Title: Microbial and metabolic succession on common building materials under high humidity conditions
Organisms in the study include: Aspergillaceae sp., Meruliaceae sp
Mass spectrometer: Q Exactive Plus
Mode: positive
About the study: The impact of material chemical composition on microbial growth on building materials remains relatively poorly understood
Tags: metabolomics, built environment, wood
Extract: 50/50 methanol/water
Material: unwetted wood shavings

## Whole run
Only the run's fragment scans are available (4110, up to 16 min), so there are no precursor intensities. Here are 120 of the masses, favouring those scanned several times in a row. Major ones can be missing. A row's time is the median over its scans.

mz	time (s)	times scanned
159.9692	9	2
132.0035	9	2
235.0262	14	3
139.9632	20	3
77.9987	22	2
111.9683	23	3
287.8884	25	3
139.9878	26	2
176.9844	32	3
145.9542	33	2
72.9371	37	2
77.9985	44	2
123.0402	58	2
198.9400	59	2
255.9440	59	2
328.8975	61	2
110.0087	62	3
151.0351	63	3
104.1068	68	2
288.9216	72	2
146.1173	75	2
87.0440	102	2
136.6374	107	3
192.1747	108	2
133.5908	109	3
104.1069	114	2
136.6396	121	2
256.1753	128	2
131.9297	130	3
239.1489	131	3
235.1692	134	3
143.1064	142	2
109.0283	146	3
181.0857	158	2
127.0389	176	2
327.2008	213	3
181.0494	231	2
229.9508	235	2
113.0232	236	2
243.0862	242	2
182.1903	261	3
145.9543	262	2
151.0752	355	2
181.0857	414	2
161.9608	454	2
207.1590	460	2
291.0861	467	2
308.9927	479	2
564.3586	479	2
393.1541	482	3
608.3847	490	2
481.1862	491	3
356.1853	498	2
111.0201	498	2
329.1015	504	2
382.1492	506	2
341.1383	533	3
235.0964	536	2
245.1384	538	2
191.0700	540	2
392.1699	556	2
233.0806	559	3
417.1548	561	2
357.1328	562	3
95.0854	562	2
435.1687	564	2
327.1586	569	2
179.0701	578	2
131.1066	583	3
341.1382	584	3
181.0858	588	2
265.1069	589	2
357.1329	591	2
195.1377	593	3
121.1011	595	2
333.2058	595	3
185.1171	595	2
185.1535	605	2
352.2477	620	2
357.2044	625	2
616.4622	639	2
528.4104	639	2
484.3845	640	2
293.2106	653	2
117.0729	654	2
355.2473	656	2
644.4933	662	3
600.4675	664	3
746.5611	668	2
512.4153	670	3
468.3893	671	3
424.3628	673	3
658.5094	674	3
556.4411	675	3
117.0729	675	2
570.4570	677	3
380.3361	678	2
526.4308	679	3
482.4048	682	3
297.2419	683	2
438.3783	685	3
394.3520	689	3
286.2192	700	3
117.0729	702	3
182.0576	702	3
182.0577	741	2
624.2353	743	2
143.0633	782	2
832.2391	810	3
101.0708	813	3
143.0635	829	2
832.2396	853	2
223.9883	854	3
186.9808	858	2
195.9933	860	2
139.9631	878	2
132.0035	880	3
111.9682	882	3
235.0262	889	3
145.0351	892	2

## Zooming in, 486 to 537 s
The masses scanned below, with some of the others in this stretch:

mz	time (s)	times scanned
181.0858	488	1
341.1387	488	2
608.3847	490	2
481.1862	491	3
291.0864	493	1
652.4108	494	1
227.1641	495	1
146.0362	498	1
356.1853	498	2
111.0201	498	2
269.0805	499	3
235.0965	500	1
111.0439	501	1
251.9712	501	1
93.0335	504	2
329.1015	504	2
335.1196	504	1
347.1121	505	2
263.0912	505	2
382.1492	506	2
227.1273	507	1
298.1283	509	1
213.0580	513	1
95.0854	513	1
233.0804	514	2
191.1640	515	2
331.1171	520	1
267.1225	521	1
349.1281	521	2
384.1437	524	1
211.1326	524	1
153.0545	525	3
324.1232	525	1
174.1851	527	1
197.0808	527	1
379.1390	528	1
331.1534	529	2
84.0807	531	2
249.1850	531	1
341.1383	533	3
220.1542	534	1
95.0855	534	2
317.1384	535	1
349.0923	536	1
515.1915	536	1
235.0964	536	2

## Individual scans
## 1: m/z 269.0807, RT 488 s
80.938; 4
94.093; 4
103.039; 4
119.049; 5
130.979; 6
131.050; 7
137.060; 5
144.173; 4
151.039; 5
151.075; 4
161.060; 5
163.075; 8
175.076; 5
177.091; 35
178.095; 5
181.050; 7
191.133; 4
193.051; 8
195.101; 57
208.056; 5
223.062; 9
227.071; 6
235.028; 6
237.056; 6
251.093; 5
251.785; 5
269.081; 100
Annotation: Best ion formula, uncertain: C16H13O4+.

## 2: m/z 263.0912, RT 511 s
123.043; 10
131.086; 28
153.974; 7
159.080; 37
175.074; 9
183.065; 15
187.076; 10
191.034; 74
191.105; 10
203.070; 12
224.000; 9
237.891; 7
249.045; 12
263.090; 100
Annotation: Best ion formula, uncertain: C14H15O5+.
Peak formulas, by exact mass: 131.086 = C10H11+ loss of C4H4O5; 159.080 = C11H11O+ loss of C3H4O4; 175.074 = C11H11O2+ loss of C3H4O3; 183.065 = C9H11O4+ loss of C5H4O; 187.076 = C12H11O2+ loss of C2H4O3; 191.034 = C10H7O4+ loss of C4H8O; 203.070 = C12H11O3+ loss of C2H4O2; 263.090 = C14H15O5+ precursor

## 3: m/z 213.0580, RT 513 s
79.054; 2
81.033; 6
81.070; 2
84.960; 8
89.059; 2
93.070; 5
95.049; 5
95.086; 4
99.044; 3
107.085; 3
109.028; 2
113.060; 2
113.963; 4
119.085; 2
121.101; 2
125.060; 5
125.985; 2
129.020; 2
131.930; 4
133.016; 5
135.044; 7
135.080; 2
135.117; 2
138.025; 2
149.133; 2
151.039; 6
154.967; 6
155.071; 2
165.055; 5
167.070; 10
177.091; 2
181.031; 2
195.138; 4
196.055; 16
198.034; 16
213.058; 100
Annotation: Likely formula C10H12O3S ([M+H]+, ion C10H13O3S+).
Ranked candidates for C10H12O3S [M+H]+: 2-methoxy-4-(2-methylsulfinylethenyl)phenol, COc1cc(C=CS(C)=O)ccc1O, p=0.06; COc1ccc(C=C[S+](C)[O-])cc1O (in silico), p=0.05; other, p=0.89
Peak formulas, by exact mass: 79.054 = C6H7+ loss of C4H6O3S; 81.033 = C5H5O+ loss of C5H8O2S; 81.070 = C6H9+ loss of C4H4O3S; 89.059 = C4H9O2+ loss of C6H4OS; 93.070 = C7H9+ loss of C3H4O3S; 95.049 = C6H7O+ loss of C4H6O2S; 95.086 = C7H11+ loss of C3H2O3S; 99.044 = C5H7O2+ loss of C5H6OS; 107.085 = C8H11+ loss of C2H2O3S; 109.028 = C6H5O2+ loss of C4H8OS; 113.060 = C6H9O2+ loss of C4H4OS; 119.085 = C9H11+ loss of CH2O3S; 121.101 = C9H13+ loss of CO3S; 125.060 = C7H9O2+ loss of C3H4OS; 135.044 = C8H7O2+ loss of C2H6OS; 135.080 = C9H11O+ loss of CH2O2S; 151.039 = C8H7O3+ loss of C2H6S; 155.071 = C8H11O3+ loss of C2H2S; 165.055 = C9H9O3+ loss of CH4S; 167.070 = C9H11O3+ loss of CH2S; 181.031 = C9H9O2S+ loss of CH4O; 196.055 = C10H12O2S+•; 198.034 = C9H10O3S+•; 213.058 = C10H13O3S+ precursor

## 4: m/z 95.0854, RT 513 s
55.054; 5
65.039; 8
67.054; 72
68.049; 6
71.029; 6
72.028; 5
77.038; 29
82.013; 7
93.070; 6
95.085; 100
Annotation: Composition C7H11+; not identified further.
Peak formulas, by exact mass: 55.054 = C4H7+ loss of C3H4; 65.039 = C5H5+ loss of C2H6; 67.054 = C5H7+ loss of C2H4; 95.085 = C7H11+ precursor

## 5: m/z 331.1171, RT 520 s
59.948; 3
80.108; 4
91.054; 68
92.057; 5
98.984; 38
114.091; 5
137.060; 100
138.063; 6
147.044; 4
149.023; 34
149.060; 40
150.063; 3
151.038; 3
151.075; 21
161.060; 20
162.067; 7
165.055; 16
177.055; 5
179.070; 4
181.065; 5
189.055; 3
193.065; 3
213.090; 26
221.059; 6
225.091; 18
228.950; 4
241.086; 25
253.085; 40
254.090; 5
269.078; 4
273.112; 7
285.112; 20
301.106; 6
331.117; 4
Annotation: Likely formula C18H18O6 ([M+H]+, ion C18H19O6+).
Peak formulas, by exact mass: 91.054 = C7H7+; 137.060 = C8H9O2+ loss of C10H10O4; 149.023 = C8H5O3+ loss of C10H14O3; 149.060 = C9H9O2+ loss of C9H10O4; 151.075 = C9H11O2+ loss of C9H8O4; 161.060 = C10H9O2+ loss of C8H10O4; 165.055 = C9H9O3+ loss of C9H10O3; 177.055 = C10H9O3+ loss of C8H10O3; 181.065 = C13H9O+ loss of C5H10O5; 213.090 = C14H13O2+ loss of C4H6O4; 221.059 = C15H9O2+; 225.091 = C15H13O2+ loss of C3H6O4; 241.086 = C15H13O3+ loss of C3H6O3; 253.085 = C16H13O3+ loss of C2H6O3; 273.112 = C16H17O4+ loss of C2H2O2; 285.112 = C17H17O4+ loss of CH2O2; 301.106 = C17H17O5+ loss of CH2O; 331.117 = C18H19O6+ precursor

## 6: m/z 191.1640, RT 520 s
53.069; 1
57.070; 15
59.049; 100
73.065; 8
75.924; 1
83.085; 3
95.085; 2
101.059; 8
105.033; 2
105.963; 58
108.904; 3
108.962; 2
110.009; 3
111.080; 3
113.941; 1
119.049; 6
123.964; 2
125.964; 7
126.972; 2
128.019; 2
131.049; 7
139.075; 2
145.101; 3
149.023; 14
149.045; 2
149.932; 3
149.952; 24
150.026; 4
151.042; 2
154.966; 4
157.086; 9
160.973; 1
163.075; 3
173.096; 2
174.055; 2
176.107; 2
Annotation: Likely formula C10H22O3 ([M+H]+, ion C10H23O3+). Class: Organooxygen compounds.
Ranked candidates for C10H22O3 [M+H]+: 1-(1-butoxypropan-2-yloxy)propan-2-ol, CCCCOCC(C)OCC(C)O, p=0.20; 2-(2-butoxypropoxy)propan-1-ol, CCCCOC(C)COC(C)CO, p=0.04; other, p=0.76
Peak formulas, by exact mass: 57.070 = C4H9+ loss of C6H14O3; 59.049 = C3H7O+ loss of C7H16O2; 73.065 = C4H9O+ loss of C6H14O2; 101.059 = C5H9O2+

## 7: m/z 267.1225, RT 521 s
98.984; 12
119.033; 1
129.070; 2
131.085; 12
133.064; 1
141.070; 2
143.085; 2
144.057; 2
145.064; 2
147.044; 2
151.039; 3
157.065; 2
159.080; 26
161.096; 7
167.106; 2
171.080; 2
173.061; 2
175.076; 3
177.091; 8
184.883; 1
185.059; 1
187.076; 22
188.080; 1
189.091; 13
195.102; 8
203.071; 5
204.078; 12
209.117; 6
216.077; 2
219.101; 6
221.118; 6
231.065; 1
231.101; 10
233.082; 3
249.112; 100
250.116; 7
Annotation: Likely formula C14H18O5 ([M+H]+, ion C14H19O5+).
Peak formulas, by exact mass: 131.085 = C10H11+ loss of C4H8O5; 159.080 = C11H11O+ loss of C3H8O4; 161.096 = C11H13O+ loss of C3H6O4; 177.091 = C11H13O2+ loss of C3H6O3; 187.076 = C12H11O2+; 189.091 = C12H13O2+ loss of C2H6O3; 195.102 = C11H15O3+ loss of C3H4O2; 203.071 = C12H11O3+; 204.078 = C12H12O3+•; 209.117 = C12H17O3+ loss of C2H2O2; 219.101 = C13H15O3+ loss of CH4O2; 221.118 = C13H17O3+ loss of CH2O2; 231.101 = C14H15O3+ loss of 2 H2O; 249.112 = C14H17O4+ loss of H2O

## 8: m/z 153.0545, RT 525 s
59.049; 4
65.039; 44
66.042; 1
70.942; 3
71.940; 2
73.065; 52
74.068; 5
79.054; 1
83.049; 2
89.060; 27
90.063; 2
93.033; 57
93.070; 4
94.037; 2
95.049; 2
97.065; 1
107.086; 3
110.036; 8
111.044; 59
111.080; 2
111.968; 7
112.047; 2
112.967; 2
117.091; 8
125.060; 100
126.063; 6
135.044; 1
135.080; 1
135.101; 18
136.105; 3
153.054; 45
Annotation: C8H8O3, [M+H]+: Vanillin or an isomer (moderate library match). COc1cc(C=O)ccc1O The isomer 3-Methylsalicylic acid (Cc1cccc(C(=O)O)c1O) fits about as well. Belongs to Benzenoids > Phenols.
Peak formulas, by exact mass: 65.039 = C5H5+ loss of C3H4O3; 93.033 = C6H5O+ loss of C2H4O2; 111.044 = C6H7O2+ loss of C2H2O; 125.060 = C7H9O2+ loss of CO; 153.054 = C8H9O3+ precursor

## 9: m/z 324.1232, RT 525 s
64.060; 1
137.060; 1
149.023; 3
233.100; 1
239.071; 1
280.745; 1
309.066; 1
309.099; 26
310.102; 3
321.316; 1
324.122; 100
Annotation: Composition C19H18NO4+; not identified further.
Peak formulas, by exact mass: 149.023 = C8H5O3+ loss of C11H13NO; 309.099 = C18H15NO4+•; 324.122 = C19H18NO4+ precursor

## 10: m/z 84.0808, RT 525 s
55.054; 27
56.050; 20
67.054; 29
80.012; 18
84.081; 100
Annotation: Likely formula C5H9N ([M+H]+, ion C5H10N+).
Ranked candidates for C5H9N [M+H]+: 1,2,3,6-Tetrahydropyridine, C1=CCNCC1, p=0.35; Tetrahydropyridine, C1=CNCCC1, p=0.10; (2-methylcyclopropyl)methanimine, CC1CC1C=N, p=0.09; other, p=0.46
Peak formulas, by exact mass: 55.054 = C4H7+ loss of CH3N; 56.050 = C3H6N+ loss of C2H4; 67.054 = C5H7+ loss of NH3; 84.081 = C5H10N+ precursor

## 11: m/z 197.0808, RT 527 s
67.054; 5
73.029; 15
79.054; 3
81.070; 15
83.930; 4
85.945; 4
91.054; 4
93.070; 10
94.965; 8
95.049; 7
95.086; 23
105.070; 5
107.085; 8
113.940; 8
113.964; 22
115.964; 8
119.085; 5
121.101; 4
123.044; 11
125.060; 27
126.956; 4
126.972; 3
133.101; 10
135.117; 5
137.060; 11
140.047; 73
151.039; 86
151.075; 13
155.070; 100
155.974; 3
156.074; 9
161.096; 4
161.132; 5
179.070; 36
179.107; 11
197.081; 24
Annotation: Likely formula C10H12O4 ([M+H]+, ion C10H13O4+).
Peak formulas, by exact mass: 67.054 = C5H7+ loss of C5H6O4; 73.029 = C3H5O2+ loss of C7H8O2; 81.070 = C6H9+ loss of C4H4O4; 91.054 = C7H7+ loss of C3H6O4; 93.070 = C7H9+ loss of C3H4O4; 95.049 = C6H7O+ loss of C4H6O3; 95.086 = C7H11+ loss of C3H2O4; 105.070 = C8H9+ loss of C2H4O4; 107.085 = C8H11+ loss of C2H2O4; 119.085 = C9H11+ loss of CH2O4; 123.044 = C7H7O2+ loss of C3H6O2; 125.060 = C7H9O2+ loss of C3H4O2; 137.060 = C8H9O2+ loss of C2H4O2; 140.047 = C7H8O3+•; 151.039 = C8H7O3+ loss of C2H6O; 151.075 = C9H11O2+ loss of CH2O2; 155.070 = C8H11O3+ loss of C2H2O; 179.070 = C10H11O3+ loss of H2O; 197.081 = C10H13O4+ precursor

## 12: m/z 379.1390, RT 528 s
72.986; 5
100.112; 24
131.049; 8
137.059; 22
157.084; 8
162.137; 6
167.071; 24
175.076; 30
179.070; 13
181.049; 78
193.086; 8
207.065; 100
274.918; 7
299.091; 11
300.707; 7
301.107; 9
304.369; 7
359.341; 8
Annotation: Likely formula C19H22O8 ([M+H]+, ion C19H23O8+).
Ranked candidates for C19H22O8 [M+H]+: COc1cc(C(=O)C(CO)Oc2c(OC)cccc2OC)cc(OC)c1O, p=0.10; COc1cc(C(=O)C(CO)c2cc(OC)c(O)c(OC)c2)cc(OC)c1O, p=0.09; other, p=0.81
Peak formulas, by exact mass: 131.049 = C9H7O+; 137.059 = C8H9O2+; 167.071 = C9H11O3+; 175.076 = C11H11O2+; 179.070 = C10H11O3+; 181.049 = C9H9O4+ loss of C10H14O4; 193.086 = C11H13O3+ loss of C8H10O5; 207.065 = C11H11O4+ loss of C8H12O4; 299.091 = C17H15O5+; 301.107 = C17H17O5+ loss of C2H6O3

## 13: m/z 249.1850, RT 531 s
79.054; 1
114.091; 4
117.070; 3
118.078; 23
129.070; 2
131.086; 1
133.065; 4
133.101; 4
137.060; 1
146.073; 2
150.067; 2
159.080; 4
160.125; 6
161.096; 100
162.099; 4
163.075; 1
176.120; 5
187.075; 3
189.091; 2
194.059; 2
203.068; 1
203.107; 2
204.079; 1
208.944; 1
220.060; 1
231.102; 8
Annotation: Composition C16H25O2+; not identified further. May be an in-source fragment.
Peak formulas, by exact mass: 118.078 = C9H10+•; 133.101 = C10H13+ loss of C6H12O2; 161.096 = C11H13O+ loss of C5H12O

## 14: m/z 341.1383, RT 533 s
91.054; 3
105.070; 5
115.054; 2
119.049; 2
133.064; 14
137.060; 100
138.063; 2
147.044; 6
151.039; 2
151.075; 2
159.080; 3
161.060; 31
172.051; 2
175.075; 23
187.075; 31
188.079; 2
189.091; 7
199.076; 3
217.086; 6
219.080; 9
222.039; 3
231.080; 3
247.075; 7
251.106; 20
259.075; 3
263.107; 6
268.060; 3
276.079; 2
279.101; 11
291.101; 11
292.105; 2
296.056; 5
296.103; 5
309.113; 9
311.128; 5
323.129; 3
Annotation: Composition C20H21O5+; not identified further.
Peak formulas, by exact mass: 105.070 = C8H9+; 133.064 = C9H9O+; 137.060 = C8H9O2+; 147.044 = C9H7O2+ loss of C11H14O3; 161.060 = C10H9O2+ loss of C10H12O3; 175.075 = C11H11O2+ loss of C9H10O3; 187.075 = C12H11O2+ loss of C8H10O3; 189.091 = C12H13O2+ loss of C8H8O3; 217.086 = C13H13O3+ loss of C7H8O2; 219.080 = C16H11O+ loss of C4H10O4; 247.075 = C17H11O2+; 251.106 = C17H15O2+ loss of C3H6O3; 263.107 = C18H15O2+ loss of C2H6O3; 279.101 = C18H15O3+ loss of C2H6O2; 291.101 = C19H15O3+; 309.113 = C19H17O4+ loss of CH4O; 311.128 = C19H19O4+ loss of CH2O

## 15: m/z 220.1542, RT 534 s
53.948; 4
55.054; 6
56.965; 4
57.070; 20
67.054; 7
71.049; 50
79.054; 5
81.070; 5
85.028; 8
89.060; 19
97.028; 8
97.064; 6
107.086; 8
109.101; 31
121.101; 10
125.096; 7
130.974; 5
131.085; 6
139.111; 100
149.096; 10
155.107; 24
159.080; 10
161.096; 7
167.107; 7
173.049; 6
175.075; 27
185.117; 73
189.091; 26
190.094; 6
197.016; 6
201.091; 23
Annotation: Likely formula C10H18O4 ([M+NH4]+, ion C10H22NO4+).
Peak formulas, by exact mass: 55.054 = C4H7+ loss of C6H15NO4; 57.070 = C4H9+ loss of C6H13NO4; 67.054 = C5H7+; 71.049 = C4H7O+ loss of C6H15NO3; 79.054 = C6H7+; 81.070 = C6H9+; 85.028 = C4H5O2+; 89.060 = C4H9O2+ loss of C6H13NO2; 97.028 = C5H5O2+; 97.064 = C6H9O+; 107.086 = C8H11+; 109.101 = C8H13+; 121.101 = C9H13+; 125.096 = C8H13O+; 131.085 = C10H11+; 139.111 = C9H15O+; 149.096 = C10H13O+; 155.107 = C9H15O2+; 167.107 = C10H15O2+ loss of 2 H2O + NH3; 185.117 = C10H17O3+ loss of H2O + NH3

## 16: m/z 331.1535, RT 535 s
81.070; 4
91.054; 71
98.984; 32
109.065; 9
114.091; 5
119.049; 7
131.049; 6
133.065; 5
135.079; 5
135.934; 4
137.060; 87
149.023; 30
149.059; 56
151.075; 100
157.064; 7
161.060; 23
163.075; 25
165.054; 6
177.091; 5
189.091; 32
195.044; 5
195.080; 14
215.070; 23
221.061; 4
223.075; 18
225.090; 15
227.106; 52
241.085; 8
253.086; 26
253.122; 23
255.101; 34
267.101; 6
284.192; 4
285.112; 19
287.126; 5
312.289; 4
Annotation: Likely formula C19H22O5 ([M+H]+, ion C19H23O5+).
Peak formulas, by exact mass: 81.070 = C6H9+; 91.054 = C7H7+; 109.065 = C7H9O+; 119.049 = C8H7O+; 131.049 = C9H7O+; 133.065 = C9H9O+ loss of C10H14O4; 135.079 = C9H11O+ loss of C10H12O4; 137.060 = C8H9O2+ loss of C11H14O3; 149.023 = C8H5O3+ loss of C11H18O2; 149.059 = C9H9O2+ loss of C10H14O3; 151.075 = C9H11O2+ loss of C10H12O3; 157.064 = C11H9O+ loss of C8H14O4; 161.060 = C10H9O2+ loss of C9H14O3; 163.075 = C10H11O2+ loss of C9H12O3; 165.054 = C9H9O3+ loss of C10H14O2; 177.091 = C11H13O2+ loss of C8H10O3; 189.091 = C12H13O2+ loss of C7H10O3; 195.080 = C14H11O+ loss of C5H12O4; 215.070 = C13H11O3+ loss of C6H12O2; 225.090 = C15H13O2+ loss of C4H10O3; 227.106 = C15H15O2+ loss of C4H8O3; 241.085 = C15H13O3+ loss of C4H10O2; 253.086 = C16H13O3+; 253.122 = C17H17O2+ loss of C2H6O3; 255.101 = C16H15O3+ loss of C3H8O2; 267.101 = C17H15O3+; 285.112 = C17H17O4+ loss of C2H6O; 287.126 = C17H19O4+ loss of C2H4O

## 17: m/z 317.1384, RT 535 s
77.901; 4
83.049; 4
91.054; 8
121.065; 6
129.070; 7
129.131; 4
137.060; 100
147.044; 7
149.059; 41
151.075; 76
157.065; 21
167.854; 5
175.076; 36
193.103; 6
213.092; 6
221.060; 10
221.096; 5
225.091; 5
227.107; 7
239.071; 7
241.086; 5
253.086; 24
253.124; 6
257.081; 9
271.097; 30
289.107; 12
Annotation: Likely formula C18H20O5 ([M+H]+, ion C18H21O5+).
Peak formulas, by exact mass: 83.049 = C5H7O+; 91.054 = C7H7+; 121.065 = C8H9O+ loss of C10H12O4; 129.070 = C10H9+ loss of C8H12O5; 137.060 = C8H9O2+ loss of C10H12O3; 147.044 = C9H7O2+ loss of C9H14O3; 149.059 = C9H9O2+ loss of C9H12O3; 151.075 = C9H11O2+ loss of C9H10O3; 157.065 = C11H9O+ loss of C7H12O4; 175.076 = C11H11O2+ loss of C7H10O3; 213.092 = C14H13O2+ loss of C4H8O3; 221.060 = C15H9O2+; 221.096 = C16H13O+; 225.091 = C15H13O2+ loss of C3H8O3; 227.107 = C15H15O2+ loss of C3H6O3; 239.071 = C15H11O3+; 241.086 = C15H13O3+ loss of C3H8O2; 253.086 = C16H13O3+; 253.124 = C17H17O2+ loss of CH2O2 + H2O; 257.081 = C15H13O4+ loss of C3H8O; 271.097 = C16H15O4+ loss of C2H6O; 289.107 = C16H17O5+ loss of C2H4

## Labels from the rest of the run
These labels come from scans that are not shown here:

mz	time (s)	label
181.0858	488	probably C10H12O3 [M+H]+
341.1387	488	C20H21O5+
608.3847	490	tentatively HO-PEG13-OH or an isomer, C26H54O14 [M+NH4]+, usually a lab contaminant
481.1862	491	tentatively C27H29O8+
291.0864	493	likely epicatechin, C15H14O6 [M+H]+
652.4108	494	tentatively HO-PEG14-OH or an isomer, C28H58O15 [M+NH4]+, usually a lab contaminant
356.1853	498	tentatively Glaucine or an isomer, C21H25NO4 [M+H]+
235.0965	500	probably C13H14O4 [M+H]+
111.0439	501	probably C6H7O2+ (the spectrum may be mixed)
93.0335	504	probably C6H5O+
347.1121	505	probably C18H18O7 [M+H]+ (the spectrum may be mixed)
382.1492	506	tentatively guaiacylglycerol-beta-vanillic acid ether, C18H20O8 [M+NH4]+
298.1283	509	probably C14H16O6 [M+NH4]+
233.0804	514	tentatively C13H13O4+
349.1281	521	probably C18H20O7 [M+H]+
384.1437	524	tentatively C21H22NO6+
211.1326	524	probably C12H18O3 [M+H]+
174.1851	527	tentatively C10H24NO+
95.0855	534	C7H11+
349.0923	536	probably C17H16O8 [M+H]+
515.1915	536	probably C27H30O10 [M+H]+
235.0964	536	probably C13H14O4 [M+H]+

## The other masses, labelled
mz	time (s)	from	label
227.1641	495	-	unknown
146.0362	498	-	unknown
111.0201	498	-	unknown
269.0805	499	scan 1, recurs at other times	tentatively C16H13O4+ (perhaps background, or a peak's tail)
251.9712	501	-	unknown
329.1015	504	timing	probably [M+H-2H2O]+ of the molecule that gives 382.1492 (tentatively guaiacylglycerol-beta-vanillic acid ether)
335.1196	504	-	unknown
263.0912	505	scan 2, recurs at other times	tentatively C14H15O5+ (perhaps background, or a peak's tail)
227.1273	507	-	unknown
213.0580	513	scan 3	probably C10H12O3S [M+H]+
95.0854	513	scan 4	C7H11+
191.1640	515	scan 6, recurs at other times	probably C10H22O3 [M+H]+ (perhaps background, or a peak's tail)
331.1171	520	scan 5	probably C18H18O6 [M+H]+
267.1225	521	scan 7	probably C14H18O5 [M+H]+
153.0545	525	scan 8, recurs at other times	tentatively Vanillin or an isomer, C8H8O3 [M+H]+ (perhaps background, or a peak's tail)
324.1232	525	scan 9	C19H18NO4+
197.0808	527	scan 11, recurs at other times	probably C10H12O4 [M+H]+ (perhaps background, or a peak's tail)
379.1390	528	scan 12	probably C19H22O8 [M+H]+
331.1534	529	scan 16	probably C19H22O5 [M+H]+
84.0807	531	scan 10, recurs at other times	probably C5H9N [M+H]+ (perhaps background, or a peak's tail)
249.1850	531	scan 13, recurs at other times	C16H25O2+ (perhaps background, or a peak's tail)
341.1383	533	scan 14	C20H21O5+
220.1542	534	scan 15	probably C10H18O4 [M+NH4]+
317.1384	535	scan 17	probably C18H20O5 [M+H]+

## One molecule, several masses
- At 506 s, 2 masses probably come from one molecule, tentatively guaiacylglycerol-beta-vanillic acid ether (C18H20O8): 382.1492 [M+NH4]+ and 329.1015 [M+H-2H2O]+.